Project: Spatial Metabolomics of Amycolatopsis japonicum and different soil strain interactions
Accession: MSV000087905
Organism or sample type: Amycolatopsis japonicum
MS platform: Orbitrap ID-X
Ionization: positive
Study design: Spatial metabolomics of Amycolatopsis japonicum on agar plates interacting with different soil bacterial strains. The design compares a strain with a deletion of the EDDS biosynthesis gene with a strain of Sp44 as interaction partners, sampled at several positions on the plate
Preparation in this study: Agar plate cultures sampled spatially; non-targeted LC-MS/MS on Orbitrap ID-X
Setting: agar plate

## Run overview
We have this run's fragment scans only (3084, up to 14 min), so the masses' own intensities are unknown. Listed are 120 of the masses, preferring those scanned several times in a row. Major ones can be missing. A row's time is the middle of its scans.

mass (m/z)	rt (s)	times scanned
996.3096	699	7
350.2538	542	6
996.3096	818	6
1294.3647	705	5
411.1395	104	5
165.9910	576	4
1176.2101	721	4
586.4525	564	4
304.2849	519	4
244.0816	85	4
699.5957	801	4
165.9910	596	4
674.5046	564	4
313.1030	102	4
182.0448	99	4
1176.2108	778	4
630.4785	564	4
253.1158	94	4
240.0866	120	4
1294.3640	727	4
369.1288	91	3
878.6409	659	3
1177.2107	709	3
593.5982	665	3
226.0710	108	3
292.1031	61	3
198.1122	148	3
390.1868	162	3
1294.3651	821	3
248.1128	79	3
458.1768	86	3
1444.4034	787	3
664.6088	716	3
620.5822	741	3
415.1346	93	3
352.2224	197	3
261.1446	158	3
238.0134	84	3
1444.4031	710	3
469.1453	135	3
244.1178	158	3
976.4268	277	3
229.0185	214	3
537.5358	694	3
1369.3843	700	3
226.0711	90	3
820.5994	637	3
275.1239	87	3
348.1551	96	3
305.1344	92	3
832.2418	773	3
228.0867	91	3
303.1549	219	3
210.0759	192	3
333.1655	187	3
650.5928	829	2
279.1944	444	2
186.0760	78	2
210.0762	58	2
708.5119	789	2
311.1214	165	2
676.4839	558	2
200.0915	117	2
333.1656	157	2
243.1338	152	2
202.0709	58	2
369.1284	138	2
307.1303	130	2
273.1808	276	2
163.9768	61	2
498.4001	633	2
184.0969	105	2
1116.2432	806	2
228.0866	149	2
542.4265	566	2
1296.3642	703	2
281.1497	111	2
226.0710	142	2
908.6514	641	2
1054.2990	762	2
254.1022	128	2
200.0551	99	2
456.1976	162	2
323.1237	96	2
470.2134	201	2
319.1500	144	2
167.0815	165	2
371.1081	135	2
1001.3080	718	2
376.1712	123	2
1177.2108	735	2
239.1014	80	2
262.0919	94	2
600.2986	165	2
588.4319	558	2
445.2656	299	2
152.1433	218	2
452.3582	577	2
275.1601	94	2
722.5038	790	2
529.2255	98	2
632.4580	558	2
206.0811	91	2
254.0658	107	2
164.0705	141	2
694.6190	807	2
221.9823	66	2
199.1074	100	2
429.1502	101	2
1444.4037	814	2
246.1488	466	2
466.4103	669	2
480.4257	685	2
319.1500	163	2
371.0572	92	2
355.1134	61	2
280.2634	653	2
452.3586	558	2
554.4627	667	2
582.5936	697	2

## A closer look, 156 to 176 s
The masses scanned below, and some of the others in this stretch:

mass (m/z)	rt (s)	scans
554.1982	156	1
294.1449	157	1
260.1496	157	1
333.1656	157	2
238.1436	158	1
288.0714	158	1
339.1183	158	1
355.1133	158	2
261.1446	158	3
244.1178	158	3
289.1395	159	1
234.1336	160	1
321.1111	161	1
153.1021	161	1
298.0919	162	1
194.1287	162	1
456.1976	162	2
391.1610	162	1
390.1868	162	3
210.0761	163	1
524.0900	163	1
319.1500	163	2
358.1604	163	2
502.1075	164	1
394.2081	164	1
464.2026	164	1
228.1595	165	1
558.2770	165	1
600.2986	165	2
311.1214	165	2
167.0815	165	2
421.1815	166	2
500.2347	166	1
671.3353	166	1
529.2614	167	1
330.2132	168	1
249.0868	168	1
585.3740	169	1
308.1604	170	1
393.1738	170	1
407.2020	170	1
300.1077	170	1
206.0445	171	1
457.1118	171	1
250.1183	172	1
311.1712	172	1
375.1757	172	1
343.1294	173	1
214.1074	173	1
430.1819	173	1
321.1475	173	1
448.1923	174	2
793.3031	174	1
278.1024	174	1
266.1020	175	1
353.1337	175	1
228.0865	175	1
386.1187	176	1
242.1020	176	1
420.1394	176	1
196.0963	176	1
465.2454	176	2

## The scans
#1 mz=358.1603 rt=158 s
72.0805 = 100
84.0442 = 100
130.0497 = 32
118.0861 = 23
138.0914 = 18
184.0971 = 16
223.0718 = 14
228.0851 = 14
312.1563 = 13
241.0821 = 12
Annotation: The ion is C15H24N3O7+. (p = 0.99) Likely class: Carboxylic acids and derivatives.

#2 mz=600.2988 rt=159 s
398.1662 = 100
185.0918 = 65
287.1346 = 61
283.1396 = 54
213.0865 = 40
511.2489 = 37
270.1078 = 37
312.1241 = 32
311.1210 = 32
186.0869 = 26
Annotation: No confident match or formula.

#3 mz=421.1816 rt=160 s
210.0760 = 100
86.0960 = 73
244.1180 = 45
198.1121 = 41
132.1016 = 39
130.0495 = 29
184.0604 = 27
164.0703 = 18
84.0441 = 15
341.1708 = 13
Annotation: Fragments: 244.1180 C11H18NO5+, 210.0760 C10H12NO4+, 198.1121 C10H16NO3+, 132.1016 C6H14NO2+, 130.0495 C5H8NO3+, 86.0960 C5H12N+. Likely formula C17H28N2O10 ([M+H]+, ion C17H29N2O10+). (p = 0.95) Likely class: Carboxylic acids and derivatives.

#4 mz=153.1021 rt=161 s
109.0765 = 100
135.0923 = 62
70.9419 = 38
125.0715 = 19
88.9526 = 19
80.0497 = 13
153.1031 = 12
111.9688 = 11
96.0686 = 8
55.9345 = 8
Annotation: Mass differences fit H2O to 135.0923, C2H4 to 125.0715. Assigned product ions: 135.0923 C8H11N2+, 109.0765 C6H9N2+. Likely formula C8H12N2O ([M+H]+, ion C8H13N2O+). (p = 0.86) Likely class: Diazines.

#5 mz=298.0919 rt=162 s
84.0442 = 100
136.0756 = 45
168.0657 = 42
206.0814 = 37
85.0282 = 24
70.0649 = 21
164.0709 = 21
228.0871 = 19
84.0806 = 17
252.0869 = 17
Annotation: Fragments: 206.0814 C11H12NO3+, 168.0657 C8H10NO3+, 136.0756 C8H10NO+, 85.0282 C4H5O2+, 84.0442 C4H6NO+, 70.0649 C4H8N+. The ion is C13H16NO7+. (p = 0.99). Likely class: Carboxylic acids and derivatives.
Candidates for C13H15NO7 [M+H]+, with the chance of each: O=C(O)CCC(C(=O)O)N1C(=O)C2C3CCC(O3)C2C1=O 0.20; Cc1oc(C(=O)NC(CCC(=O)O)C(=O)O)cc(=O)c1C (in silico) 0.04; not listed 0.76

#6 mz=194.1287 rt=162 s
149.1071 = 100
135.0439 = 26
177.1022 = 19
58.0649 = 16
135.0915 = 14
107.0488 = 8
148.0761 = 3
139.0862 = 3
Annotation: Fragment formulas: 177.1022 C10H13N2O+, 149.1071 C9H13N2+, 58.0649 C3H8N+. The ion is C10H16N3O+. (p = 1.00)

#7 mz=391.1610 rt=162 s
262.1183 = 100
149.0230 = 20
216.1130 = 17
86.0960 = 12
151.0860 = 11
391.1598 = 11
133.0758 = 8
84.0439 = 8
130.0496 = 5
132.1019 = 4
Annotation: Mass differences fit C5H7NO3 to 262.1183. Tentatively NC(Cc1c[nH]c2ccccc12)C(=O)NCC(=O)NC(CCC(=O)O)C(=O)O or a related isomer (C18H22N4O6, [M+H]+). This scan alone may not settle the call. (p = 0.54)

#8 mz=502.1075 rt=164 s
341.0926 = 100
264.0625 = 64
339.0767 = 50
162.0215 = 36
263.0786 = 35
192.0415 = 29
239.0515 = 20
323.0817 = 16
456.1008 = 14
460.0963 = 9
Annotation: Mass differences fit CH2O2 to 456.1008. Tentative formulas, best first: C26H20N3O6S+, score 0.13.

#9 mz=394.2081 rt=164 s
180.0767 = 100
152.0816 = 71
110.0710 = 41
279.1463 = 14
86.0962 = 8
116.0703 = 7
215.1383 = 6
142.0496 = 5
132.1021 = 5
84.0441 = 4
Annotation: Assigned product ions: 180.0767 C8H10N3O2+, 152.0816 C7H10N3O+. Likely formula C18H27N5O5 ([M+H]+, ion C18H28N5O5+). (p = 0.98).
Candidates for C18H27N5O5 [M+H]+, with the chance of each: CC(=O)NC(Cc1cnc[nH]1)C(=O)NC(C(=O)N1CCCC1C(=O)O)C(C)C (in silico) 0.13; not listed 0.87

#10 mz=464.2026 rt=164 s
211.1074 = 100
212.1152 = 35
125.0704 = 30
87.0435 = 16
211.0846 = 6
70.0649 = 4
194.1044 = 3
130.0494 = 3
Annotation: By mass alone: 125.0704 C6H9N2O+, 87.0435 C4H7O2+.

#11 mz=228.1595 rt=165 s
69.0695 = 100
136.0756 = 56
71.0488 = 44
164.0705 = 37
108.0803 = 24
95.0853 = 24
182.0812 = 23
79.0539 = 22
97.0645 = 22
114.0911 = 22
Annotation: Fragment formulas: 108.0803 C7H10N+, 95.0853 C7H11+, 71.0488 C4H7O+, 69.0695 C5H9+. Likely formula C12H21NO3 ([M+H]+, ion C12H22NO3+). (p = 0.72)

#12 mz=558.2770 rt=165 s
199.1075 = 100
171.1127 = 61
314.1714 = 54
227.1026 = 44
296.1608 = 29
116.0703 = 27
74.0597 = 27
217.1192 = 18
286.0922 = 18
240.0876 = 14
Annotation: By mass alone: 171.1127 C8H15N2O2+, 116.0703 C5H10NO2+, 74.0597 C3H8NO+.

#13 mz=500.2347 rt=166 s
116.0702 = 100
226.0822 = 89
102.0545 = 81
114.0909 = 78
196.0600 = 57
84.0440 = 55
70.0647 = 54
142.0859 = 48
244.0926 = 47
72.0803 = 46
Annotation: Peaks explained: 226.0822 C9H12N3O4+, 116.0702 C5H10NO2+. Likely formula C21H33N5O9 ([M+H]+, ion C21H34N5O9+). (p = 1.00). Likely class: Carboxylic acids and derivatives.
Candidates for C21H33N5O9 [M+H]+, with the chance of each: CC(=O)NC(C(=O)NC(CCC(=O)O)C(=O)NC(CC(N)=O)C(=O)N1CCCC1C(=O)O)C(C)C (in silico) 0.16; not listed 0.84

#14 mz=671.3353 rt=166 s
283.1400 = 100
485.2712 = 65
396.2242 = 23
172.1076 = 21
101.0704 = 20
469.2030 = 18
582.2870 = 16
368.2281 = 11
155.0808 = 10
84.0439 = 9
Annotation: By mass alone: 172.1076 C7H14N3O2+, 155.0808 C7H11N2O2+, 101.0704 C4H9N2O+, 84.0439 C4H6NO+.

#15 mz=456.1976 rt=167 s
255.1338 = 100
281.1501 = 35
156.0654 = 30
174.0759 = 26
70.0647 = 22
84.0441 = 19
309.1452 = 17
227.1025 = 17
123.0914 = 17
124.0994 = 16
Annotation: Ion formula probably C20H30N3O9+. Another ion of the same compound would help confirm this. (p = 0.53)

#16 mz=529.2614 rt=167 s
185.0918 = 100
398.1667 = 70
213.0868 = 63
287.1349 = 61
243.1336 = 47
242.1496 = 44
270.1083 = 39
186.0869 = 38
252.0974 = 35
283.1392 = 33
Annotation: Assigned product ions: 398.1667 C16H24N5O7+, 287.1349 C11H19N4O5+, 243.1336 C11H19N2O4+, 242.1496 C11H20N3O3+, 213.0868 C9H13N2O4+, 185.0918 C8H13N2O3+. Likely formula C22H36N6O9 ([M+H]+, ion C22H37N6O9+). (p = 1.00) Likely class: Carboxylic acids and derivatives.

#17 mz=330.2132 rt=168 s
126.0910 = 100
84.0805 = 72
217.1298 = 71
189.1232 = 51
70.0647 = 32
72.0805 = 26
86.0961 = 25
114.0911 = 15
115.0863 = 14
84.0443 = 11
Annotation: Likely formula C14H27N5O4 ([M+H]+, ion C14H28N5O4+). (p = 0.99)

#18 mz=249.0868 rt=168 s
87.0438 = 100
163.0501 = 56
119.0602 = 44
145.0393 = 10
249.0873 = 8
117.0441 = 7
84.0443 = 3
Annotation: The ion is C12H13N2O4+. (p = 0.99)

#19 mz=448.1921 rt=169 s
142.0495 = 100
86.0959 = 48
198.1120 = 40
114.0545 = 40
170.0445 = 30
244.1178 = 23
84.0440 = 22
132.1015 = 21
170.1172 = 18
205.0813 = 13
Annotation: Assigned product ions: 244.1178 C11H18NO5+, 198.1120 C10H16NO3+, 170.0445 C7H8NO4+, 142.0495 C6H8NO3+, 114.0545 C5H8NO2+, 86.0959 C5H12N+. Ion formula probably C18H30N3O10+. (p = 0.56)

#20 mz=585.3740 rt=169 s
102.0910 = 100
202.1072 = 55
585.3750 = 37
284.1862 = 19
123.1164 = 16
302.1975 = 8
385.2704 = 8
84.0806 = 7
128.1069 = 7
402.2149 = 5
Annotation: Ion formula probably C30H53N2O9+. (p = 0.69).
Candidates for C30H52N2O9 [M+H]+, with the chance of each: CC1(C)CC(OC(=O)CCC(=O)OC2CC(C)(C)N(CCOC(=O)CCC(=O)O)C(C)(C)C2)CC(C)(C)N1CCO (in silico) 0.10; not listed 0.90

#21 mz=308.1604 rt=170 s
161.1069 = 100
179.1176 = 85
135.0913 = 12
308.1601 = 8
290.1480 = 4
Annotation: Ion formula probably C15H22N3O4+. (p = 0.56)

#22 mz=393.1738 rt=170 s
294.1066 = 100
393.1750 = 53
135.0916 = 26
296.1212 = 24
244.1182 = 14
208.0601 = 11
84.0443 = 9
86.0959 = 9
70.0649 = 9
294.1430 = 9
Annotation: By mass alone: 135.0916 C8H11N2+, 86.0959 C5H12N+, 84.0443 C4H6NO+, 70.0649 C4H8N+.

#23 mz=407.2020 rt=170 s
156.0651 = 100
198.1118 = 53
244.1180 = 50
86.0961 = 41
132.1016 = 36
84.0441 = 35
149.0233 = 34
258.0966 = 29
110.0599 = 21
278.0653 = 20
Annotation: Assigned ions: 244.1180 C11H18NO5+, 198.1118 C10H16NO3+, 156.0651 C7H10NO3+, 132.1016 C6H14NO2+, 86.0961 C5H12N+, 84.0441 C4H6NO+. Ion formula probably C17H31N2O9+. (p = 0.84)

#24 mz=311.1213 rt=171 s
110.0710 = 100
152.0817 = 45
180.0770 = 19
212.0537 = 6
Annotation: The ion is C12H20N2NaO6+. This scan alone may not settle the call.

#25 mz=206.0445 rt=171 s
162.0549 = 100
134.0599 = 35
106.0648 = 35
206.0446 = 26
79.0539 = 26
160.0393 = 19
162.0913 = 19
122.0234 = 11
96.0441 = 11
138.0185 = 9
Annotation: Fragment formulas: 162.0549 C9H8NO2+, 134.0599 C8H8NO+, 106.0648 C7H8N+. The ion is C10H8NO4+. (p = 0.99)

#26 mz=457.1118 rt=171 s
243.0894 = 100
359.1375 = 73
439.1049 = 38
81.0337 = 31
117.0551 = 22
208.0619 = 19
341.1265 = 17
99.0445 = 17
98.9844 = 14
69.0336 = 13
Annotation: [M+H]+ of C17H21N4O9P, probably flavin mononucleotide, Cc1cc2nc3c(O)nc(=O)nc-3n(CC(O)C(O)C(O)COP(=O)(O)O)c2cc1C. (p = 0.85). Likely class: Pteridines and derivatives.
Candidates for C17H21N4O9P [M+H]+, with the chance of each: flavin mononucleotide, Cc1cc2nc3c(O)nc(=O)nc-3n(CC(O)C(O)C(O)COP(=O)(O)O)c2cc1C 0.85; Cc1cc2nc3c(=O)[nH]c(=O)nc-3n(CC(O)C(OP(=O)(O)O)C(O)CO)c2cc1C 0.03; not listed 0.12

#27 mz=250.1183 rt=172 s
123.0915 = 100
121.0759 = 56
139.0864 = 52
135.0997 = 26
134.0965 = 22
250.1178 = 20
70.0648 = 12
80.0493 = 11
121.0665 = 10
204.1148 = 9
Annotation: Ion formula probably C12H16N3O3+. (p = 0.78)

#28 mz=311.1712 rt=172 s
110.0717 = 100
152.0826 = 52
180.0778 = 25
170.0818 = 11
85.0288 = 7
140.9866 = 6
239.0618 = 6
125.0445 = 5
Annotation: Fragment formulas: 170.0818 C8H12NO3+, 110.0717 C5H8N3+, 85.0288 C4H5O2+. Likely formula C14H22N4O4 ([M+H]+, ion C14H23N4O4+). (p = 0.98) Likely class: Carboxylic acids and derivatives.

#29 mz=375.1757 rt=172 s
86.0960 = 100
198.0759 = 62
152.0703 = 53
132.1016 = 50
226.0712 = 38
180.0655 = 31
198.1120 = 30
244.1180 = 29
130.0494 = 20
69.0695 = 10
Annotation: Ion formula probably C16H27N2O8+. Another ion of the same compound would help confirm this. (p = 0.65)

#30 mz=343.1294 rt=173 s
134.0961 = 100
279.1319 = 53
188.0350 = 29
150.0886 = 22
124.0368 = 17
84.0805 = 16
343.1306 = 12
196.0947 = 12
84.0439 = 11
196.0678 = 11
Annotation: Likely formula C13H24N2O5S ([M+Na]+, ion C13H24N2NaO5S+). (p = 0.91) Likely class: Carboxylic acids and derivatives. Another ion of the same compound would help confirm this.

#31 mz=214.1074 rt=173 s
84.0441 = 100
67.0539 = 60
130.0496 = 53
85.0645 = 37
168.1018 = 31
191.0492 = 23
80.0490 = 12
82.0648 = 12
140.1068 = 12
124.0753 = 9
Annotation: Likely formula C10H15NO4 ([M+H]+, ion C10H16NO4+). (p = 0.95) Likely class: Carboxylic acids and derivatives.

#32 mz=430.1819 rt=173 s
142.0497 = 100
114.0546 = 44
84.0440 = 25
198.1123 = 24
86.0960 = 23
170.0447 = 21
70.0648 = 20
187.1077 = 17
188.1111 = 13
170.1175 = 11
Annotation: Ion formula probably C18H28N3O9+. Another ion of the same compound would help confirm this. (p = 0.61)

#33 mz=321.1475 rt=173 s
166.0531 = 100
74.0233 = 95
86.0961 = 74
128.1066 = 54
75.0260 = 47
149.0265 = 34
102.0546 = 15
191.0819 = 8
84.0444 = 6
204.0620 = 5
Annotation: Appears at about the same time as scan 30, and the two masses fit one molecule, C13H24N2O5S, as [M+Na]+ there and [M+H]+ here. That would make the ion C13H25N2O5S+.

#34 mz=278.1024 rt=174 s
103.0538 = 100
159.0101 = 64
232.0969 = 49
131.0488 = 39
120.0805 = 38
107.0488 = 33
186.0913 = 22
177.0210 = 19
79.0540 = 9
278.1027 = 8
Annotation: Likely formula C14H15NO5 ([M+H]+, ion C14H16NO5+). (p = 0.92). Likely class: Carboxylic acids and derivatives.
Candidates for C14H15NO5 [M+H]+, with the chance of each: O=C(O)C1CC(=O)N(C(Cc2ccccc2)C(=O)O)C1 0.10; O=C(O)C1CCC(=O)N1C(Cc1ccccc1)C(=O)O (in silico) 0.10; not listed 0.80

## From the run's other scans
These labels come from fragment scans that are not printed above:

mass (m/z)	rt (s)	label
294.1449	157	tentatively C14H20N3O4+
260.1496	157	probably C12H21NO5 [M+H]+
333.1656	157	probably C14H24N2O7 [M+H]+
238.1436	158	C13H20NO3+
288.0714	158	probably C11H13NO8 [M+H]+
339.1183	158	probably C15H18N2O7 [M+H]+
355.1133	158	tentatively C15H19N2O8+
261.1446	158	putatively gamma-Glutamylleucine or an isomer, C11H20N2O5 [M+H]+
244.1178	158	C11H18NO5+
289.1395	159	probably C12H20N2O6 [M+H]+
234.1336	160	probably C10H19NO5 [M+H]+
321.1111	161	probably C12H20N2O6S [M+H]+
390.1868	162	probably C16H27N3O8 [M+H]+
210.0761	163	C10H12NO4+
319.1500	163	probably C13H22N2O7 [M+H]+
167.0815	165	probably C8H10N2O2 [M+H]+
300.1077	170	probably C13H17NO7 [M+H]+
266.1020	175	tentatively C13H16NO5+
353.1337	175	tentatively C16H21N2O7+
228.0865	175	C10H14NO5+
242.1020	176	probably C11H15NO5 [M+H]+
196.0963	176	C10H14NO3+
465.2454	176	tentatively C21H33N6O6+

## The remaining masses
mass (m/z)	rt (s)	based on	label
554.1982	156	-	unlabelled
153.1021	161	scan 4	probably C8H12N2O [M+H]+
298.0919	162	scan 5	C13H16NO7+
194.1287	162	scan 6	C10H16N3O+
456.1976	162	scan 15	tentatively C20H30N3O9+
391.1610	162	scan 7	tentatively NC(Cc1c[nH]c2ccccc12)C(=O)NCC(=O)NC(CCC(=O)O)C(=O)O or an isomer, C18H22N4O6 [M+H]+
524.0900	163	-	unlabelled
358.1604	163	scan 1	C15H24N3O7+
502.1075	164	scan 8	unlabelled
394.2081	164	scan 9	probably C18H27N5O5 [M+H]+
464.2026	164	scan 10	unlabelled
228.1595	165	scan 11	probably C12H21NO3 [M+H]+
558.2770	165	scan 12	unlabelled
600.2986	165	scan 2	unlabelled
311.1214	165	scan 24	probably C12H20N2NaO6+
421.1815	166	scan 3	probably C17H28N2O10 [M+H]+
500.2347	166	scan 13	probably C21H33N5O9 [M+H]+
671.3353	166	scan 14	unlabelled
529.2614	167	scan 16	probably C22H36N6O9 [M+H]+
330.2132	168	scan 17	probably C14H27N5O4 [M+H]+
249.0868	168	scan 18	C12H13N2O4+
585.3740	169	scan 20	tentatively C30H53N2O9+
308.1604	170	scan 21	tentatively C15H22N3O4+
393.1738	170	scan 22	unlabelled
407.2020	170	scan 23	tentatively C17H31N2O9+
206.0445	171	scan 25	C10H8NO4+
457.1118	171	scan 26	likely flavin mononucleotide, C17H21N4O9P [M+H]+
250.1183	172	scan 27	tentatively C12H16N3O3+
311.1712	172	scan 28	probably C14H22N4O4 [M+H]+
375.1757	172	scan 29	tentatively C16H27N2O8+
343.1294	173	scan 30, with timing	probably [M+Na]+ of the molecule that gives 321.1475 (C13H24N2O5S)
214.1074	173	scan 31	probably C10H15NO4 [M+H]+
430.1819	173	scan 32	tentatively C18H28N3O9+
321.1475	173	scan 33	probably C13H24N2O5S [M+H]+
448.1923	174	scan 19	tentatively C18H30N3O10+
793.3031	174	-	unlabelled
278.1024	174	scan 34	probably C14H15NO5 [M+H]+
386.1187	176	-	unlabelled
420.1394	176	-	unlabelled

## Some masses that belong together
- At 173 s, 2 masses probably come from one molecule, C13H24N2O5S: 321.1475 [M+H]+ and 343.1294 [M+Na]+.